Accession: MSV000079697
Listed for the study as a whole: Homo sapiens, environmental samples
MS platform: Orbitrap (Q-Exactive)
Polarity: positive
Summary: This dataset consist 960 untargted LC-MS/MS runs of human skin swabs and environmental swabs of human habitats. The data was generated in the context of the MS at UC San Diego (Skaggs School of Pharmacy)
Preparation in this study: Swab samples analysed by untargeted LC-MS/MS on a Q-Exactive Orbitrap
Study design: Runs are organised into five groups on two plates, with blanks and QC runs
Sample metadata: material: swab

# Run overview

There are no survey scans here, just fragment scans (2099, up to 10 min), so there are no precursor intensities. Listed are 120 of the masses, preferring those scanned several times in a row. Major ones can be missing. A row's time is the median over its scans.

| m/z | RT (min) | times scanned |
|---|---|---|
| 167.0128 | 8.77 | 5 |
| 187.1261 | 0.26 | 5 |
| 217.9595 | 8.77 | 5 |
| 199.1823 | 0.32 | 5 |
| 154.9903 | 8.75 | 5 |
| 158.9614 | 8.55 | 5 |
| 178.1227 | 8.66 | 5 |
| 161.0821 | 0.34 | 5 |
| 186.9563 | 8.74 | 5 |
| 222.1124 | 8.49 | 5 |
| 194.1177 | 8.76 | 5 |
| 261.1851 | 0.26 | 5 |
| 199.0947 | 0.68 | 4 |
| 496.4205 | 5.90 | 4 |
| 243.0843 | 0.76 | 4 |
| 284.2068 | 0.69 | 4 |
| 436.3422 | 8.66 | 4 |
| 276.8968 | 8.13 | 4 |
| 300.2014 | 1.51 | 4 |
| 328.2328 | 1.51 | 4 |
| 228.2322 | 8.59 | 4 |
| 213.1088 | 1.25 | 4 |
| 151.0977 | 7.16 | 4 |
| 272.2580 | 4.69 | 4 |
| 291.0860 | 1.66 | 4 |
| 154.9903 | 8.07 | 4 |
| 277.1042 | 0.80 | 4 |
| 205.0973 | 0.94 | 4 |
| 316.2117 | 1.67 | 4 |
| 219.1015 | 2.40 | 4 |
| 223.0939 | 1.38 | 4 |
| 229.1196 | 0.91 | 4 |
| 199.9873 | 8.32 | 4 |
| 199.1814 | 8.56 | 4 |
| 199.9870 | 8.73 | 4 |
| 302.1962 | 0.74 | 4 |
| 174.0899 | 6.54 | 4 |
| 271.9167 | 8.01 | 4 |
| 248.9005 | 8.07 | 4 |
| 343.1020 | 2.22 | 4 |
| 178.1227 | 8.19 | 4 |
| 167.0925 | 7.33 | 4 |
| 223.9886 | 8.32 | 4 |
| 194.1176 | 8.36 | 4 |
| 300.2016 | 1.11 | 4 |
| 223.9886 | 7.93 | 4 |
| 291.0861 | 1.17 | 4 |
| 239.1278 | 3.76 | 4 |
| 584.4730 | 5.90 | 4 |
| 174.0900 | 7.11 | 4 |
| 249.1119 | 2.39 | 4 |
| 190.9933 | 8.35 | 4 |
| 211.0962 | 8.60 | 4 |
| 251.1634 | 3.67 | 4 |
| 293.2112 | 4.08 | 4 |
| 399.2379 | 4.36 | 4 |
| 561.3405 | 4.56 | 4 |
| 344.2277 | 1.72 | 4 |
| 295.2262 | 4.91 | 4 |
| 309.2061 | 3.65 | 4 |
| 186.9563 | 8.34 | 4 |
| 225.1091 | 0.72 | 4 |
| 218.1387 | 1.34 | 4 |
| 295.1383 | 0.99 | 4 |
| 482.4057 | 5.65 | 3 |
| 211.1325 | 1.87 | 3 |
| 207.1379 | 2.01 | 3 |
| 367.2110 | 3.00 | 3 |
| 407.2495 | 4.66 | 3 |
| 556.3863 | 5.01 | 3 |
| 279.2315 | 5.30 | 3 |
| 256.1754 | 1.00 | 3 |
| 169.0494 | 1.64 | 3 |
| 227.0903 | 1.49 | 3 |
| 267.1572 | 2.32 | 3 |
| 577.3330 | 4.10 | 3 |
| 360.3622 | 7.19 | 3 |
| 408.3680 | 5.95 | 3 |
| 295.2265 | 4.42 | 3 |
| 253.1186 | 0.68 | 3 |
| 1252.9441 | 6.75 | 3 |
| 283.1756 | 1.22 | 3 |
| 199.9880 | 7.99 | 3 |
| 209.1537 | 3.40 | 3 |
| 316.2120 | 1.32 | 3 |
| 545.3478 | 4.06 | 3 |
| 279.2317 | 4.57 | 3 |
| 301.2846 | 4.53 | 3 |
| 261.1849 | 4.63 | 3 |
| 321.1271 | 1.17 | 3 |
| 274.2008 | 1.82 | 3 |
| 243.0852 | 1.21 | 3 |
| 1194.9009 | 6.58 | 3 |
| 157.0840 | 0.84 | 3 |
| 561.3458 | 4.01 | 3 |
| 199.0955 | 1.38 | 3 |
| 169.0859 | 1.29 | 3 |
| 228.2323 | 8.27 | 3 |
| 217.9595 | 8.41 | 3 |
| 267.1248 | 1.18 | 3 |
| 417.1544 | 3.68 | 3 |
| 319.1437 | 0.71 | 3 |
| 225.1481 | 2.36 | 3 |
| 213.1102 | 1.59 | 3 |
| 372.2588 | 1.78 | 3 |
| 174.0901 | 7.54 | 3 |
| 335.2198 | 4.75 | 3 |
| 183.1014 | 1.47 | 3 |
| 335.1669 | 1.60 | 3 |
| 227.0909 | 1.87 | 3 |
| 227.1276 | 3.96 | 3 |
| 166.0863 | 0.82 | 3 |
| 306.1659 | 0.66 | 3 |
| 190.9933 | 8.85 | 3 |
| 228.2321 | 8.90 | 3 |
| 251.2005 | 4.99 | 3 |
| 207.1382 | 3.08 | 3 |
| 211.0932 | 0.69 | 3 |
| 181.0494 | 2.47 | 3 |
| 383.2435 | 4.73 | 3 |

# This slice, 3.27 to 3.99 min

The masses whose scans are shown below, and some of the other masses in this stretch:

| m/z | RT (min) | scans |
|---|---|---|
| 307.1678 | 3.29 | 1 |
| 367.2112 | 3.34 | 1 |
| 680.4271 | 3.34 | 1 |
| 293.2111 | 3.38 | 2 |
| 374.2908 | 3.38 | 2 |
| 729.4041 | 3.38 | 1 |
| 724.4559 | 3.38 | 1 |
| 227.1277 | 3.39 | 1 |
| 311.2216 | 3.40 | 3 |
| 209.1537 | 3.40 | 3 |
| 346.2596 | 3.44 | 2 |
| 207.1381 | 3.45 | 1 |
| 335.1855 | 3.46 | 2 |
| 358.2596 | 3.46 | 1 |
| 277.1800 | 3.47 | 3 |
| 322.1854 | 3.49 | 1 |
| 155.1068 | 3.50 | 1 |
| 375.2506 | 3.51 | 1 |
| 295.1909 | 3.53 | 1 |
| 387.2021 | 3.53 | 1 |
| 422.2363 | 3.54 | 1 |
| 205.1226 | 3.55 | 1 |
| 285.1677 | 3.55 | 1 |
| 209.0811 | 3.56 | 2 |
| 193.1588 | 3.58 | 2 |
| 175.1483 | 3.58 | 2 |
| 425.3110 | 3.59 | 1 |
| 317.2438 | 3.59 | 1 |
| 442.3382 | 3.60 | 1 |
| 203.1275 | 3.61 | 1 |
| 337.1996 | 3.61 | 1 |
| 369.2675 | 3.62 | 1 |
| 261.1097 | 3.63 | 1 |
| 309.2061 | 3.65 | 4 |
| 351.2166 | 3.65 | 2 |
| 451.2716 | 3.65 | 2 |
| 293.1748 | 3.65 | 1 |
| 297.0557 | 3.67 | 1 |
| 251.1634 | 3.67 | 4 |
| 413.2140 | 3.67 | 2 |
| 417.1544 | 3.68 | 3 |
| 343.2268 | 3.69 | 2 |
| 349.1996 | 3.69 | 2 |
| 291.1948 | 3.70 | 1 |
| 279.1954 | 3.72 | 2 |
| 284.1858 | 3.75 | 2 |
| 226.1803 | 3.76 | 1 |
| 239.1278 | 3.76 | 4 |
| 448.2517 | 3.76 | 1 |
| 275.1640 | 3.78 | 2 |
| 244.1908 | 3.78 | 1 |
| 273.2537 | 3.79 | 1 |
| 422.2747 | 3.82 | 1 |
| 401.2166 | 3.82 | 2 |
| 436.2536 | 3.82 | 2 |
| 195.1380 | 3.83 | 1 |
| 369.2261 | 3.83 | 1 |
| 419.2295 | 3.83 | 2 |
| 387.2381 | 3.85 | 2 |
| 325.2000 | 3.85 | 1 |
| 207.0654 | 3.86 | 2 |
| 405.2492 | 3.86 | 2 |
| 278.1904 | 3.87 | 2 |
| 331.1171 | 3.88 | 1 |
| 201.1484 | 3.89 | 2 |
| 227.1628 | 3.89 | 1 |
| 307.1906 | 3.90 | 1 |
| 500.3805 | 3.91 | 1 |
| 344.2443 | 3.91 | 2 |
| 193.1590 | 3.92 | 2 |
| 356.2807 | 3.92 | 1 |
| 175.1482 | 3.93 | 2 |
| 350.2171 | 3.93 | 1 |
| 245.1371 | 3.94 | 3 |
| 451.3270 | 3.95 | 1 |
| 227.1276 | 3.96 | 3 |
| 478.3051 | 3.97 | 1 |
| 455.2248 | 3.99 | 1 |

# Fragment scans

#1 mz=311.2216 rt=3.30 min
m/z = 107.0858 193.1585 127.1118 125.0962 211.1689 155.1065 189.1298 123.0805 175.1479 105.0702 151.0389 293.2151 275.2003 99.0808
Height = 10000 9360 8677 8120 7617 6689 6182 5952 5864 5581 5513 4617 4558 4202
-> Ion formula C18H31O4+; adduct and structure open. (p = 1.00).
Peaks:
99.0808 C6H11O+
105.0702 C8H9+
107.0858 C8H11+
123.0805 C8H11O+
125.0962 C8H13O+
127.1118 C8H15O+
151.0389 C8H7O3+
155.1065 C9H15O2+
175.1479 C13H19+
193.1585 C13H21O+
211.1689 C13H23O2+
275.2003 C18H27O2+

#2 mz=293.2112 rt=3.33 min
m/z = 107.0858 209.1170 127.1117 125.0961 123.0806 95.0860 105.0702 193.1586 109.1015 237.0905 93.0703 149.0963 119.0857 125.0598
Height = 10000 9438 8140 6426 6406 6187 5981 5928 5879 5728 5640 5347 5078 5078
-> Ion formula C18H29O3+; adduct and structure open. (p = 0.99).
Peaks:
93.0703 C7H9+
95.0860 C7H11+
105.0702 C8H9+
107.0858 C8H11+
109.1015 C8H13+
119.0857 C9H11+
123.0806 C8H11O+
125.0598 C7H9O2+
125.0961 C8H13O+
127.1117 C8H15O+
149.0963 C10H13O+
193.1586 C13H21O+
209.1170 C12H17O3+

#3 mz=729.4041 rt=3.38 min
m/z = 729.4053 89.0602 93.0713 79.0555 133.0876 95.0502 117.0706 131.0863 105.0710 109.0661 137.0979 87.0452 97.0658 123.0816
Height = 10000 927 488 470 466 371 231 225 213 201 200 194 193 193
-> Fragments with one fitting formula: 131.0863 C10H11+, 117.0706 C9H9+, 97.0658 C6H9O+, 89.0602 C4H9O2+. Often a marker: 89.0602 (polyethylene glycol unit); isomers are possible.

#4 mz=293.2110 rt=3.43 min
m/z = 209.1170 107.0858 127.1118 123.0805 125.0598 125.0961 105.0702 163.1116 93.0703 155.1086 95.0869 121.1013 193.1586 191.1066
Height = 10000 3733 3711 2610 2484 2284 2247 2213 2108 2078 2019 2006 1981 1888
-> Ion formula C18H29O3+; adduct and structure open. (p = 0.99).
Peaks:
93.0703 C7H9+
105.0702 C8H9+
107.0858 C8H11+
121.1013 C9H13+
123.0805 C8H11O+
125.0598 C7H9O2+
125.0961 C8H13O+
127.1118 C8H15O+
163.1116 C11H15O+
191.1066 C12H15O2+
193.1586 C13H21O+
209.1170 C12H17O3+

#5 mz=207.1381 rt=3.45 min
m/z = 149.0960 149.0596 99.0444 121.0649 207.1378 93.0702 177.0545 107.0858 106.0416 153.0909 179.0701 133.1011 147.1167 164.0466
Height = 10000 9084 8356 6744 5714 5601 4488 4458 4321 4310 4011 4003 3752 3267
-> Ion formula C13H19O2+; adduct and structure open. (p = 0.99).
Peaks:
93.0702 C7H9+
99.0444 C5H7O2+
106.0416 C7H6O+•
107.0858 C8H11+
121.0649 C8H9O+
133.1011 C10H13+
147.1167 C11H15+
149.0596 C9H9O2+
149.0960 C10H13O+
153.0909 C9H13O2+
207.1378 precursor

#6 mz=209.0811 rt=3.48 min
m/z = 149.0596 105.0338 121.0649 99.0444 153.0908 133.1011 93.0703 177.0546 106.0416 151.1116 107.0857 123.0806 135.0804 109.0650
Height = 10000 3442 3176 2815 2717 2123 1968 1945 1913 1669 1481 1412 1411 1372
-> Ion formula C11H13O4+; adduct and structure open. (p = 1.00).
Peaks:
93.0703 C7H9+
99.0444 C5H7O2+
105.0338 C7H5O+
106.0416 C7H6O+•
107.0857 C8H11+
109.0650 C7H9O+
121.0649 C8H9O+
123.0806 C8H11O+
135.0804 C9H11O+
149.0596 C9H9O2+
153.0908 C9H13O2+
177.0546 C10H9O3+

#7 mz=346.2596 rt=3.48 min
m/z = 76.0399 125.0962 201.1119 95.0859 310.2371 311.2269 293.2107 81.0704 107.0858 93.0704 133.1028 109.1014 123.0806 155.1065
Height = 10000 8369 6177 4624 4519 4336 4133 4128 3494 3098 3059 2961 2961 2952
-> C18H36NO5+; most likely C18H35NO5 as [M+H]+. No structure assigned. (p = 0.94). Class: Carboxylic acids and derivatives.
Peaks:
76.0399 C2H6NO2+
81.0704 C6H9+
93.0704 C7H9+
95.0859 C7H11+
107.0858 C8H11+
109.1014 C8H13+
123.0806 C8H11O+
125.0962 C8H13O+
155.1065 C9H15O2+
201.1119 C10H17O4+
293.2107 C18H29O3+
310.2371 C18H32NO3+

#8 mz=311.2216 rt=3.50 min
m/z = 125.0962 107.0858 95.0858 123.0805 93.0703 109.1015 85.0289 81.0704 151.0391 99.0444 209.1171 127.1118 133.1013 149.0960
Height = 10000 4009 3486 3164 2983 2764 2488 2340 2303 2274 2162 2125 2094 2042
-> Ion formula C18H31O4+; adduct and structure open. (p = 1.00).
Peaks:
81.0704 C6H9+
85.0289 C4H5O2+
93.0703 C7H9+
95.0858 C7H11+
99.0444 C5H7O2+
107.0858 C8H11+
109.1015 C8H13+
123.0805 C8H11O+
125.0962 C8H13O+
127.1118 C8H15O+
133.1013 C10H13+
149.0960 C10H13O+
151.0391 C8H7O3+
209.1171 C12H17O3+

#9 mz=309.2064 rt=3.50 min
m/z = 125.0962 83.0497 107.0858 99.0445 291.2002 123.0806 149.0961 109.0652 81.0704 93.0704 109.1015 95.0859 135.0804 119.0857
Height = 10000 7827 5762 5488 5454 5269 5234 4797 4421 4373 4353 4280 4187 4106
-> Ion formula C18H29O4+; adduct and structure open. Possibly formed in the source. (p = 1.00).
Peaks:
81.0704 C6H9+
83.0497 C5H7O+
93.0704 C7H9+
95.0859 C7H11+
99.0445 C5H7O2+
107.0858 C8H11+
109.0652 C7H9O+
109.1015 C8H13+
119.0857 C9H11+
123.0806 C8H11O+
125.0962 C8H13O+
135.0804 C9H11O+
149.0961 C10H13O+

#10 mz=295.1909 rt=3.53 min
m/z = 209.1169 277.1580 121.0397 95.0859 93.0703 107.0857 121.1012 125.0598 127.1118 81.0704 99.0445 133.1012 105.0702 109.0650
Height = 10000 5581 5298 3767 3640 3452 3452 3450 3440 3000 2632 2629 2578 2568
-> Ion formula C17H27O4+; adduct and structure open. (p = 0.98).
Peaks:
81.0704 C6H9+
93.0703 C7H9+
95.0859 C7H11+
99.0445 C5H7O2+
105.0702 C8H9+
107.0857 C8H11+
109.0650 C7H9O+
121.1012 C9H13+
125.0598 C7H9O2+
127.1118 C8H15O+
133.1012 C10H13+
209.1169 C12H17O3+

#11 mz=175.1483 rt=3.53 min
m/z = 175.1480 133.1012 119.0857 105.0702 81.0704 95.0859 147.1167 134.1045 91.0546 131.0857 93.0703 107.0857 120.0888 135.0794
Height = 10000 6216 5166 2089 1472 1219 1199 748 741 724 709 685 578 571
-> Ion formula C13H19+; adduct and structure open. (p = 1.00).
Possible structures for C13H20O [M+H-H2O]+ (probability):
0.12 2,5,5-trimethyl-1,3,6,7-tetrahydronaphthalen-2-ol, CC1(O)CC=C2C(=CCCC2(C)C)C1
0.03 CC1=CC2=CC(O)CC(C)(C)C2CC1 (in silico)
0.85 none of these
Peaks:
81.0704 C6H9+
91.0546 C7H7+
93.0703 C7H9+
95.0859 C7H11+
105.0702 C8H9+
107.0857 C8H11+
119.0857 C9H11+
131.0857 C10H11+
133.1012 C10H13+
147.1167 C11H15+
175.1480 precursor

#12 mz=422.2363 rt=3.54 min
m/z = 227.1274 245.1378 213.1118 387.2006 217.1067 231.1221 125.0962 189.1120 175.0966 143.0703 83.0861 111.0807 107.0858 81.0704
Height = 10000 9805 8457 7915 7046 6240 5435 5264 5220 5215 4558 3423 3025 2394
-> Ion formula C19H36NO9+; adduct and structure open. (p = 1.00). Class: Glycerolipids.
Peaks:
81.0704 C6H9+
83.0861 C6H11+
107.0858 C8H11+
111.0807 C7H11O+
125.0962 C8H13O+
143.0703 C7H11O3+
175.0966 C8H15O4+
189.1120 C9H17O4+
213.1118 C11H17O4+
217.1067 C10H17O5+
227.1274 C12H19O4+
231.1221 C11H19O5+
245.1378 C12H21O5+
387.2006 C19H31O8+

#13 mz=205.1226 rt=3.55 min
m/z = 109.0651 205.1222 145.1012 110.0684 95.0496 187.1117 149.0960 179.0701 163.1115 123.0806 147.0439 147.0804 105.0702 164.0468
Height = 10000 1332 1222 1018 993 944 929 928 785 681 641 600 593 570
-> Ion formula C13H17O2+; adduct and structure open. (p = 1.00).
Peaks:
95.0496 C6H7O+
105.0702 C8H9+
109.0651 C7H9O+
123.0806 C8H11O+
145.1012 C11H13+
147.0439 C9H7O2+
147.0804 C10H11O+
149.0960 C10H13O+
163.1115 C11H15O+
187.1117 C13H15O+
205.1222 precursor

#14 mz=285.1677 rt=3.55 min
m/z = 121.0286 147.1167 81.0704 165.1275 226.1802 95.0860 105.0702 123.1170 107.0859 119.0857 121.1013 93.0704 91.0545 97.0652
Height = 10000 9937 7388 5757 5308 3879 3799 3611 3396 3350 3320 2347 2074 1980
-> C15H25O5+; most likely C15H24O5 as [M+H]+. No structure assigned. (p = 0.93).
Peaks:
81.0704 C6H9+
91.0545 C7H7+
93.0704 C7H9+
95.0860 C7H11+
97.0652 C6H9O+
105.0702 C8H9+
107.0859 C8H11+
119.0857 C9H11+
121.0286 C7H5O2+
121.1013 C9H13+
123.1170 C9H15+
147.1167 C11H15+
165.1275 C11H17O+

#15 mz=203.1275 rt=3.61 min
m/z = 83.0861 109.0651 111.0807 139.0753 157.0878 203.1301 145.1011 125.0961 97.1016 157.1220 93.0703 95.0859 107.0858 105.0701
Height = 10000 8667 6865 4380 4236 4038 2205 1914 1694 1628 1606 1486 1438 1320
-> C10H19O4+; most likely C10H18O4 as [M+H]+. No structure assigned. (p = 0.91).
Possible structures for C10H18O4 [M+H]+ (probability):
0.41 8-ethoxy-8-oxooctanoic acid, CCOC(=O)CCCCCCC(=O)O
0.05 Sebacic acid, O=C(O)CCCCCCCCC(=O)O
0.54 none of these
Peaks:
83.0861 C6H11+
93.0703 C7H9+
95.0859 C7H11+
97.1016 C7H13+
105.0701 C8H9+
107.0858 C8H11+
109.0651 C7H9O+
111.0807 C7H11O+
125.0961 C8H13O+
139.0753 C8H11O2+
157.1220 C9H17O2+
203.1301 precursor

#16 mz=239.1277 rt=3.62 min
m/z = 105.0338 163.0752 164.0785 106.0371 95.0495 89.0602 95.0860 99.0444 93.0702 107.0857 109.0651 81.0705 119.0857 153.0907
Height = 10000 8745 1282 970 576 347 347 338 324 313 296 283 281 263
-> C13H19O4+; most likely C13H18O4 as [M+H]+. No structure assigned. (p = 0.95). Class: Benzene and substituted derivatives.
Peaks:
95.0495 C6H7O+
105.0338 C7H5O+
163.0752 C10H11O2+

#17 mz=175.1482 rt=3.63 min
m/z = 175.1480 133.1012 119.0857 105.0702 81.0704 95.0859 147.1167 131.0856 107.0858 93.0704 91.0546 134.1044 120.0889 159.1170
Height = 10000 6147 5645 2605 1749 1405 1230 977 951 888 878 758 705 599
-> Ion formula C13H19+; adduct and structure open. (p = 1.00).
Possible structures for C13H20O [M+H-H2O]+ (probability):
0.12 2,5,5-trimethyl-1,3,6,7-tetrahydronaphthalen-2-ol, CC1(O)CC=C2C(=CCCC2(C)C)C1
0.03 CC1=CC2=CC(O)CC(C)(C)C2CC1 (in silico)
0.85 none of these
Peaks:
81.0704 C6H9+
91.0546 C7H7+
93.0704 C7H9+
95.0859 C7H11+
105.0702 C8H9+
107.0858 C8H11+
119.0857 C9H11+
131.0856 C10H11+
133.1012 C10H13+
147.1167 C11H15+
159.1170 C12H15+
175.1480 precursor

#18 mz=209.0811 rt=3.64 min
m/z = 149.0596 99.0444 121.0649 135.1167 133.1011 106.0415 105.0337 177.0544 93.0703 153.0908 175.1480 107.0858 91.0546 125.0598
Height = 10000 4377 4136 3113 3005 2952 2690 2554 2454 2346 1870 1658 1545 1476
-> Ion formula C11H13O4+; adduct and structure open. (p = 1.00).
Peaks:
91.0546 C7H7+
93.0703 C7H9+
99.0444 C5H7O2+
105.0337 C7H5O+
106.0415 C7H6O+•
107.0858 C8H11+
121.0649 C8H9O+
125.0598 C7H9O2+
149.0596 C9H9O2+
153.0908 C9H13O2+
177.0544 C10H9O3+

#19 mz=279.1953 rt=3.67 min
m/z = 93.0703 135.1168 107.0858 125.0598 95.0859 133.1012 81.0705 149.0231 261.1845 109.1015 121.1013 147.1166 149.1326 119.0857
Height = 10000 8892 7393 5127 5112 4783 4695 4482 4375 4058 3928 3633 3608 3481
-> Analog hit: 4-hydroxy-6-[2-(2-methyl-1,2,4a,5,6,7,8,8a-octahydronaphthalen-1-yl)ethyl]oxan-2-one | CC1C=CC2CCCCC2C1CCC1CC(O)CC(=O)O1 | [M+H]+ | delta -14.0157 | -CH2. That gives C17H26O3 ([M+H]+). The scaffold is a hypothesis.
Peaks:
81.0705 C6H9+
93.0703 C7H9+
95.0859 C7H11+
107.0858 C8H11+
109.1015 C8H13+
119.0857 C9H11+
121.1013 C9H13+
125.0598 C7H9O2+
133.1012 C10H13+
135.1168 C10H15+
147.1166 C11H15+
149.1326 C11H17+
261.1845 C17H25O2+

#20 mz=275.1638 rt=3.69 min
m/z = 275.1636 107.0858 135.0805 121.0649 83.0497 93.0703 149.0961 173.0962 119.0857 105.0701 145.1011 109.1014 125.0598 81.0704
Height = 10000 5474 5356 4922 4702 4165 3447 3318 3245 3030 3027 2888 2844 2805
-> Ion formula C17H23O3+; adduct and structure open. (p = 1.00).
Peaks:
81.0704 C6H9+
83.0497 C5H7O+
93.0703 C7H9+
105.0701 C8H9+
107.0858 C8H11+
109.1014 C8H13+
119.0857 C9H11+
121.0649 C8H9O+
125.0598 C7H9O2+
135.0805 C9H11O+
145.1011 C11H13+
149.0961 C10H13O+
173.0962 C12H13O+
275.1636 precursor

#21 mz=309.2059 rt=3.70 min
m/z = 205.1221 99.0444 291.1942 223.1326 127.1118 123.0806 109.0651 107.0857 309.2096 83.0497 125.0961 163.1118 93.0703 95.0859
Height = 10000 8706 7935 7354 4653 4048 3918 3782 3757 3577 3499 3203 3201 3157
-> Ion formula C18H29O4+; adduct and structure open. (p = 0.99).
Peaks:
83.0497 C5H7O+
93.0703 C7H9+
95.0859 C7H11+
99.0444 C5H7O2+
107.0857 C8H11+
109.0651 C7H9O+
123.0806 C8H11O+
125.0961 C8H13O+
127.1118 C8H15O+
163.1118 C11H15O+
205.1221 C13H17O2+
223.1326 C13H19O3+
291.1942 C18H27O3+
309.2096 precursor

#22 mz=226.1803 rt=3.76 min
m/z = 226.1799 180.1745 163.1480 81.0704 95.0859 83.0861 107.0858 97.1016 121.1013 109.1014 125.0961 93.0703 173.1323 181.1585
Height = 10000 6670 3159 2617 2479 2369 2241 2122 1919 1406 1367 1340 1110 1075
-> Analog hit: Brassylic acid | O=C(O)CCCCCCCCCCCC(=O)O | [M+H-H2O]+ | delta -0.9840 | +HN -O. That gives C13H24NO2+. Probably O replaced by NH (such as acid to amide); the site is not known. Treat the relationship as a lead only.
Peaks:
81.0704 C6H9+
83.0861 C6H11+
93.0703 C7H9+
95.0859 C7H11+
97.1016 C7H13+
107.0858 C8H11+
109.1014 C8H13+
121.1013 C9H13+
125.0961 C8H13O+
163.1480 C12H19+
173.1323 C13H17+
180.1745 C12H22N+
181.1585 C12H21O+
226.1799 precursor

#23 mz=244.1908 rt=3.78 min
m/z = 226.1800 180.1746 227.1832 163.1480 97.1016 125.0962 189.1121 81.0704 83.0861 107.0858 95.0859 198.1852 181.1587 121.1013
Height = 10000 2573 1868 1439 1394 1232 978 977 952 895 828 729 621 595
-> C13H26NO3+; most likely C13H25NO3 as [M+H]+. No structure assigned. (p = 0.96). Class: Fatty Acyls.
Possible structures for C13H25NO3 [M+H]+ (probability):
0.21 13-amino-13-oxotridecanoic acid, NC(=O)CCCCCCCCCCCC(=O)O (in silico)
0.79 none of these
Peaks:
81.0704 C6H9+
83.0861 C6H11+
95.0859 C7H11+
97.1016 C7H13+
107.0858 C8H11+
121.1013 C9H13+
125.0962 C8H13O+
163.1480 C12H19+
180.1746 C12H22N+
181.1587 C12H21O+
198.1852 C12H24NO+
226.1800 C13H24NO2+

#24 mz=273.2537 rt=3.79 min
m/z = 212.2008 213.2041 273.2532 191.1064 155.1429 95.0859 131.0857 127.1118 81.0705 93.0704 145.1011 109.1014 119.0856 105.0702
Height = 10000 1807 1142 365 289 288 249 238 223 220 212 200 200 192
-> Ion formula C15H33N2O2+; adduct and structure open. (p = 0.99).
Peaks:
212.2008 C13H26NO+
273.2532 precursor

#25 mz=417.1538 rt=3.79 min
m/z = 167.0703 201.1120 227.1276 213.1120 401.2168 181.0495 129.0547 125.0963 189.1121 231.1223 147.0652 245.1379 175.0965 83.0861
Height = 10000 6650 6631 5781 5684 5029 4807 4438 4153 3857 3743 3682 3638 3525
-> Ion formula C22H25O8+; adduct and structure open. (p = 0.93).
Possible structures (probability):
0.16 Ciwujiatone, COc1cc(C(=O)C2COC(c3cc(OC)c(O)c(OC)c3)C2CO)cc(OC)c1O as [M+H-H2O]+
0.04 COc1cc(C2OCC3C(c4cc(OC)c5c(c4)OCO5)OCC23)cc(OC)c1O as [M+H]+
0.80 none of these
Peaks:
83.0861 C6H11+
125.0963 C8H13O+
129.0547 C6H9O3+
147.0652 C6H11O4+
167.0703 C9H11O3+
175.0965 C8H15O4+
181.0495 C9H9O4+
189.1121 C9H17O4+
201.1120 C10H17O4+
213.1120 C11H17O4+
227.1276 C12H19O4+
231.1223 C11H19O5+

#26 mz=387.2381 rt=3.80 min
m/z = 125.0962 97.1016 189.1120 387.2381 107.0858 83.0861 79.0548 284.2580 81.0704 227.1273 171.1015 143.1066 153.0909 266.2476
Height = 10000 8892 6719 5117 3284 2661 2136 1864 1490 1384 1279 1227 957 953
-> Ion formula C20H35O7+; adduct and structure open. (p = 1.00).
Peaks:
79.0548 C6H7+
81.0704 C6H9+
83.0861 C6H11+
97.1016 C7H13+
107.0858 C8H11+
125.0962 C8H13O+
143.1066 C8H15O2+
153.0909 C9H13O2+
171.1015 C9H15O3+
189.1120 C9H17O4+
227.1273 C12H19O4+
387.2381 precursor

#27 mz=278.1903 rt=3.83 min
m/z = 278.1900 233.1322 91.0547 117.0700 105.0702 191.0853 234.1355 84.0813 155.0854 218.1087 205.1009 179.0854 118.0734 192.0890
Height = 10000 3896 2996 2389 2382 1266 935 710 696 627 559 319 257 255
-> Ion formula C20H24N+; adduct and structure open. (p = 1.00). Class: Dibenzocycloheptenes.
Peaks:
84.0813 C5H10N+
91.0547 C7H7+
105.0702 C8H9+
117.0700 C9H9+
155.0854 C12H11+
179.0854 C14H11+
191.0853 C15H11+
205.1009 C16H13+
218.1087 C17H14+•
233.1322 C18H17+
278.1900 precursor

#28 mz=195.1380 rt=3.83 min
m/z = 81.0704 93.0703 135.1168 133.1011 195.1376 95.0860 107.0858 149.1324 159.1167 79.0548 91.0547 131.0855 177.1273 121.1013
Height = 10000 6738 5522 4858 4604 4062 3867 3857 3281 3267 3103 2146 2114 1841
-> Ion formula C12H19O2+; adduct and structure open. (p = 1.00).
Peaks:
79.0548 C6H7+
81.0704 C6H9+
91.0547 C7H7+
93.0703 C7H9+
95.0860 C7H11+
107.0858 C8H11+
121.1013 C9H13+
131.0855 C10H11+
133.1011 C10H13+
135.1168 C10H15+
149.1324 C11H17+
159.1167 C12H15+
177.1273 C12H17O+
195.1376 precursor

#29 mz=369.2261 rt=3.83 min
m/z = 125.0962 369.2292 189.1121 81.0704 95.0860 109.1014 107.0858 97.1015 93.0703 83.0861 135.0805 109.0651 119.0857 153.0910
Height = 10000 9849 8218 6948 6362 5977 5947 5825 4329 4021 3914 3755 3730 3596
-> Ion formula C20H33O6+; adduct and structure open. (p = 1.00).
Peaks:
81.0704 C6H9+
83.0861 C6H11+
93.0703 C7H9+
95.0860 C7H11+
97.1015 C7H13+
107.0858 C8H11+
109.0651 C7H9O+
109.1014 C8H13+
119.0857 C9H11+
125.0962 C8H13O+
135.0805 C9H11O+
153.0910 C9H13O2+
189.1121 C9H17O4+
369.2292 precursor

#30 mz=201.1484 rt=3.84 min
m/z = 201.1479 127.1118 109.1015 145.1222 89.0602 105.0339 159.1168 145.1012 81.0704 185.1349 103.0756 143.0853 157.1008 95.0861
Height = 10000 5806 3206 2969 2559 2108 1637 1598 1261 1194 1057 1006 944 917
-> Ion formula C11H21O3+; adduct and structure open. (p = 1.00).
Peaks:
81.0704 C6H9+
95.0861 C7H11+
103.0756 C5H11O2+
109.1015 C8H13+
127.1118 C8H15O+
145.1222 C8H17O2+
201.1479 precursor

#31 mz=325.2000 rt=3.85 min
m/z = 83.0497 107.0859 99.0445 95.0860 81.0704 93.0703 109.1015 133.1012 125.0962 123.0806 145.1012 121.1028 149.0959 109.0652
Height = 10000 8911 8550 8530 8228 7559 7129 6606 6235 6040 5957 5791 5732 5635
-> Ion formula C18H29O5+; adduct and structure open. (p = 0.93).
Peaks:
81.0704 C6H9+
83.0497 C5H7O+
93.0703 C7H9+
95.0860 C7H11+
99.0445 C5H7O2+
107.0859 C8H11+
109.0652 C7H9O+
109.1015 C8H13+
123.0806 C8H11O+
125.0962 C8H13O+
133.1012 C10H13+
145.1012 C11H13+
149.0959 C10H13O+

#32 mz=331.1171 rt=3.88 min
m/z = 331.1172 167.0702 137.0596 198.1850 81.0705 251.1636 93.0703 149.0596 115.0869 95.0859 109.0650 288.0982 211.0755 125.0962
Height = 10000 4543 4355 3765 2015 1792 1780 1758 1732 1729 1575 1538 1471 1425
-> Ion formula C18H19O6+; adduct and structure open. (p = 0.97).
Peaks:
81.0705 C6H9+
93.0703 C7H9+
95.0859 C7H11+
109.0650 C7H9O+
125.0962 C8H13O+
137.0596 C8H9O2+
149.0596 C9H9O2+
167.0702 C9H11O3+
211.0755 C14H11O2+
288.0982 C16H16O5+•
331.1172 precursor

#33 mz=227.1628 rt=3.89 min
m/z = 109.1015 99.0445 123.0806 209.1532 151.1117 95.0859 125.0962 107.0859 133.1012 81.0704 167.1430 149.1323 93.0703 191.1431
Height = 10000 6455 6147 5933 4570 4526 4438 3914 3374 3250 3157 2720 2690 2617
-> C13H23O3+; most likely C13H22O3 as [M+H]+. No structure assigned. (p = 0.95).
Peaks:
81.0704 C6H9+
93.0703 C7H9+
95.0859 C7H11+
99.0445 C5H7O2+
107.0859 C8H11+
109.1015 C8H13+
123.0806 C8H11O+
125.0962 C8H13O+
133.1012 C10H13+
149.1323 C11H17+
151.1117 C10H15O+
167.1430 C11H19O+
191.1431 C13H19O+
209.1532 C13H21O2+

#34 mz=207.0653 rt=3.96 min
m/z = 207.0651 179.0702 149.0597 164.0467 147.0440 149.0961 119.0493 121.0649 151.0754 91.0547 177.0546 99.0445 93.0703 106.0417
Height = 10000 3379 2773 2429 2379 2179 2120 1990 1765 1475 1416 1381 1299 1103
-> Ion formula C11H11O4+; adduct and structure open. (p = 1.00).
Peaks:
91.0547 C7H7+
93.0703 C7H9+
99.0445 C5H7O2+
106.0417 C7H6O+•
119.0493 C8H7O+
121.0649 C8H9O+
147.0440 C9H7O2+
149.0597 C9H9O2+
151.0754 C9H11O2+
164.0467 C9H8O3+•
177.0546 C10H9O3+
179.0702 C10H11O3+
207.0651 precursor

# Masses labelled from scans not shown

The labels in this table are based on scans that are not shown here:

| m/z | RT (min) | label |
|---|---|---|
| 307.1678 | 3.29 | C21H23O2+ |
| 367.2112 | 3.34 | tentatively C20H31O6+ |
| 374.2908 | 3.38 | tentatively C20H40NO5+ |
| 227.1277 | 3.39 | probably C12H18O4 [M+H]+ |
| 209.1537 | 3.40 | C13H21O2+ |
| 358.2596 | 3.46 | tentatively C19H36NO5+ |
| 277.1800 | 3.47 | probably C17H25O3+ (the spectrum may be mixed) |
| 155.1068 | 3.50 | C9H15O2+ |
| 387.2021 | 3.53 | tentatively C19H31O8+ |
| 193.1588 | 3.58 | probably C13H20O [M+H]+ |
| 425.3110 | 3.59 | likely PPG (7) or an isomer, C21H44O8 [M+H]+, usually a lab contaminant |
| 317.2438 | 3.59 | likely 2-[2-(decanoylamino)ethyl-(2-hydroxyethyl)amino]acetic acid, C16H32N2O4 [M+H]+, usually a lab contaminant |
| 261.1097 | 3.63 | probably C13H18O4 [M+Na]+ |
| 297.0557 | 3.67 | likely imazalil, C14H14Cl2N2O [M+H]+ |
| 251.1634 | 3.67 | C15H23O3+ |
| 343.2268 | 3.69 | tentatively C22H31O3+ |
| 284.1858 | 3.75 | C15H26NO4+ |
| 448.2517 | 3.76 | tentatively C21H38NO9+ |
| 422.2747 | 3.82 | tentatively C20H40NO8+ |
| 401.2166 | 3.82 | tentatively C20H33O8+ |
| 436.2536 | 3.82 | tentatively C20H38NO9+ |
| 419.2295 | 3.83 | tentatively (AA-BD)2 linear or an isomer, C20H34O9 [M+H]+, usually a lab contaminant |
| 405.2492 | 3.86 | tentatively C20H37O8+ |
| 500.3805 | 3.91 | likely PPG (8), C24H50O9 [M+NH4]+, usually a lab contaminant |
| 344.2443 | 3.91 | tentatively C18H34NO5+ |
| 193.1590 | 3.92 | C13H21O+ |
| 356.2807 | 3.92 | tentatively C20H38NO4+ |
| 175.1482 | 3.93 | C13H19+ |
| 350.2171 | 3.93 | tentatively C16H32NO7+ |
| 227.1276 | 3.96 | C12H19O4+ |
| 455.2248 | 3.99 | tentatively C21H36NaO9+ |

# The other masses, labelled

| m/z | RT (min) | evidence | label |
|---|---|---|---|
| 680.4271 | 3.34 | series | likely a PEG-type polymer or detergent, one of a series 44.026 Da apart in neutral mass |
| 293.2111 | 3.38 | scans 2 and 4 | C18H29O3+ |
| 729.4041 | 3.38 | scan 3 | no label |
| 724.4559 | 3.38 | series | likely a PEG-type polymer or detergent, one of a series 44.026 Da apart in neutral mass |
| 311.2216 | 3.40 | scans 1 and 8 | C18H31O4+ |
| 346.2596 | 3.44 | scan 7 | probably C18H35NO5 [M+H]+ |
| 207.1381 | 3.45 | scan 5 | C13H19O2+ |
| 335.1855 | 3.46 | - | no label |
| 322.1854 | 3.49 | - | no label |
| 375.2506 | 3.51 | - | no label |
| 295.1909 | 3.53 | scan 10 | C17H27O4+ |
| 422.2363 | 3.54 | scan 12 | C19H36NO9+ |
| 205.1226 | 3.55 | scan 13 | C13H17O2+ |
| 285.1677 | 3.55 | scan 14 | probably C15H24O5 [M+H]+ |
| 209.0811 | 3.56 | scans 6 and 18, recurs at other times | C11H13O4+ (perhaps background, or a peak's tail) |
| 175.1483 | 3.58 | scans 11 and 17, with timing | probably [M+H-H2O]+ of the molecule that gives 193.1588 (C13H20O) |
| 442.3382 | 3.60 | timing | probably [M+NH4]+ of the molecule that gives 425.3110 (likely PPG (7) or an isomer), usually a lab contaminant |
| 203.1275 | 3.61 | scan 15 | probably C10H18O4 [M+H]+ |
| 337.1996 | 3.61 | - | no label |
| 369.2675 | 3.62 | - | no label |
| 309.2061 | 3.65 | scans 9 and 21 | C18H29O4+ |
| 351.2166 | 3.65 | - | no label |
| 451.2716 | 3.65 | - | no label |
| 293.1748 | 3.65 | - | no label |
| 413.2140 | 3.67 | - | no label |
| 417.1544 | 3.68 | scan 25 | C22H25O8+ |
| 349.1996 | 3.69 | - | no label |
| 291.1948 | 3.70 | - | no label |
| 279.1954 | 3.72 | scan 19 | probably C17H26O3 [M+H]+ |
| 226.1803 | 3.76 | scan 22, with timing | probably [M+H-H2O]+ of the molecule that gives 244.1908 (C13H25NO3) |
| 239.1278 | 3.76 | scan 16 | probably C13H18O4 [M+H]+ |
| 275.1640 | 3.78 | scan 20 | C17H23O3+ |
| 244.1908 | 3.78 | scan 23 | probably C13H25NO3 [M+H]+ |
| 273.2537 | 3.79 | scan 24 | C15H33N2O2+ |
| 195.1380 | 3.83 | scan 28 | C12H19O2+ |
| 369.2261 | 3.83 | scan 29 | C20H33O6+ |
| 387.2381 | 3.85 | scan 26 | C20H35O7+ |
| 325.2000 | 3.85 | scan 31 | C18H29O5+ |
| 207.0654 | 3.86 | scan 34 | C11H11O4+ |
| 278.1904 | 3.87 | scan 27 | C20H24N+ |
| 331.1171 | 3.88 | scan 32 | C18H19O6+ |
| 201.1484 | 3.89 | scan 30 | C11H21O3+ |
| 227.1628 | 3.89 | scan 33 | probably C13H22O3 [M+H]+ |
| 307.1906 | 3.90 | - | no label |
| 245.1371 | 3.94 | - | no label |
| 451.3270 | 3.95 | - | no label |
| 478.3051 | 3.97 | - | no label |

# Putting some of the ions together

- At 3.58 min, 2 masses probably come from one molecule, C13H20O: 193.1588 [M+H]+ and 175.1483 [M+H-H2O]+.
- At 3.59 min, 2 masses probably come from one molecule, likely PPG (7) or an isomer (C21H44O8), usually a lab contaminant: 425.3110 [M+H]+ and 442.3382 [M+NH4]+.
- At 3.78 min, 2 masses probably come from one molecule, C13H25NO3: 244.1908 [M+H]+ and 226.1803 [M+H-H2O]+.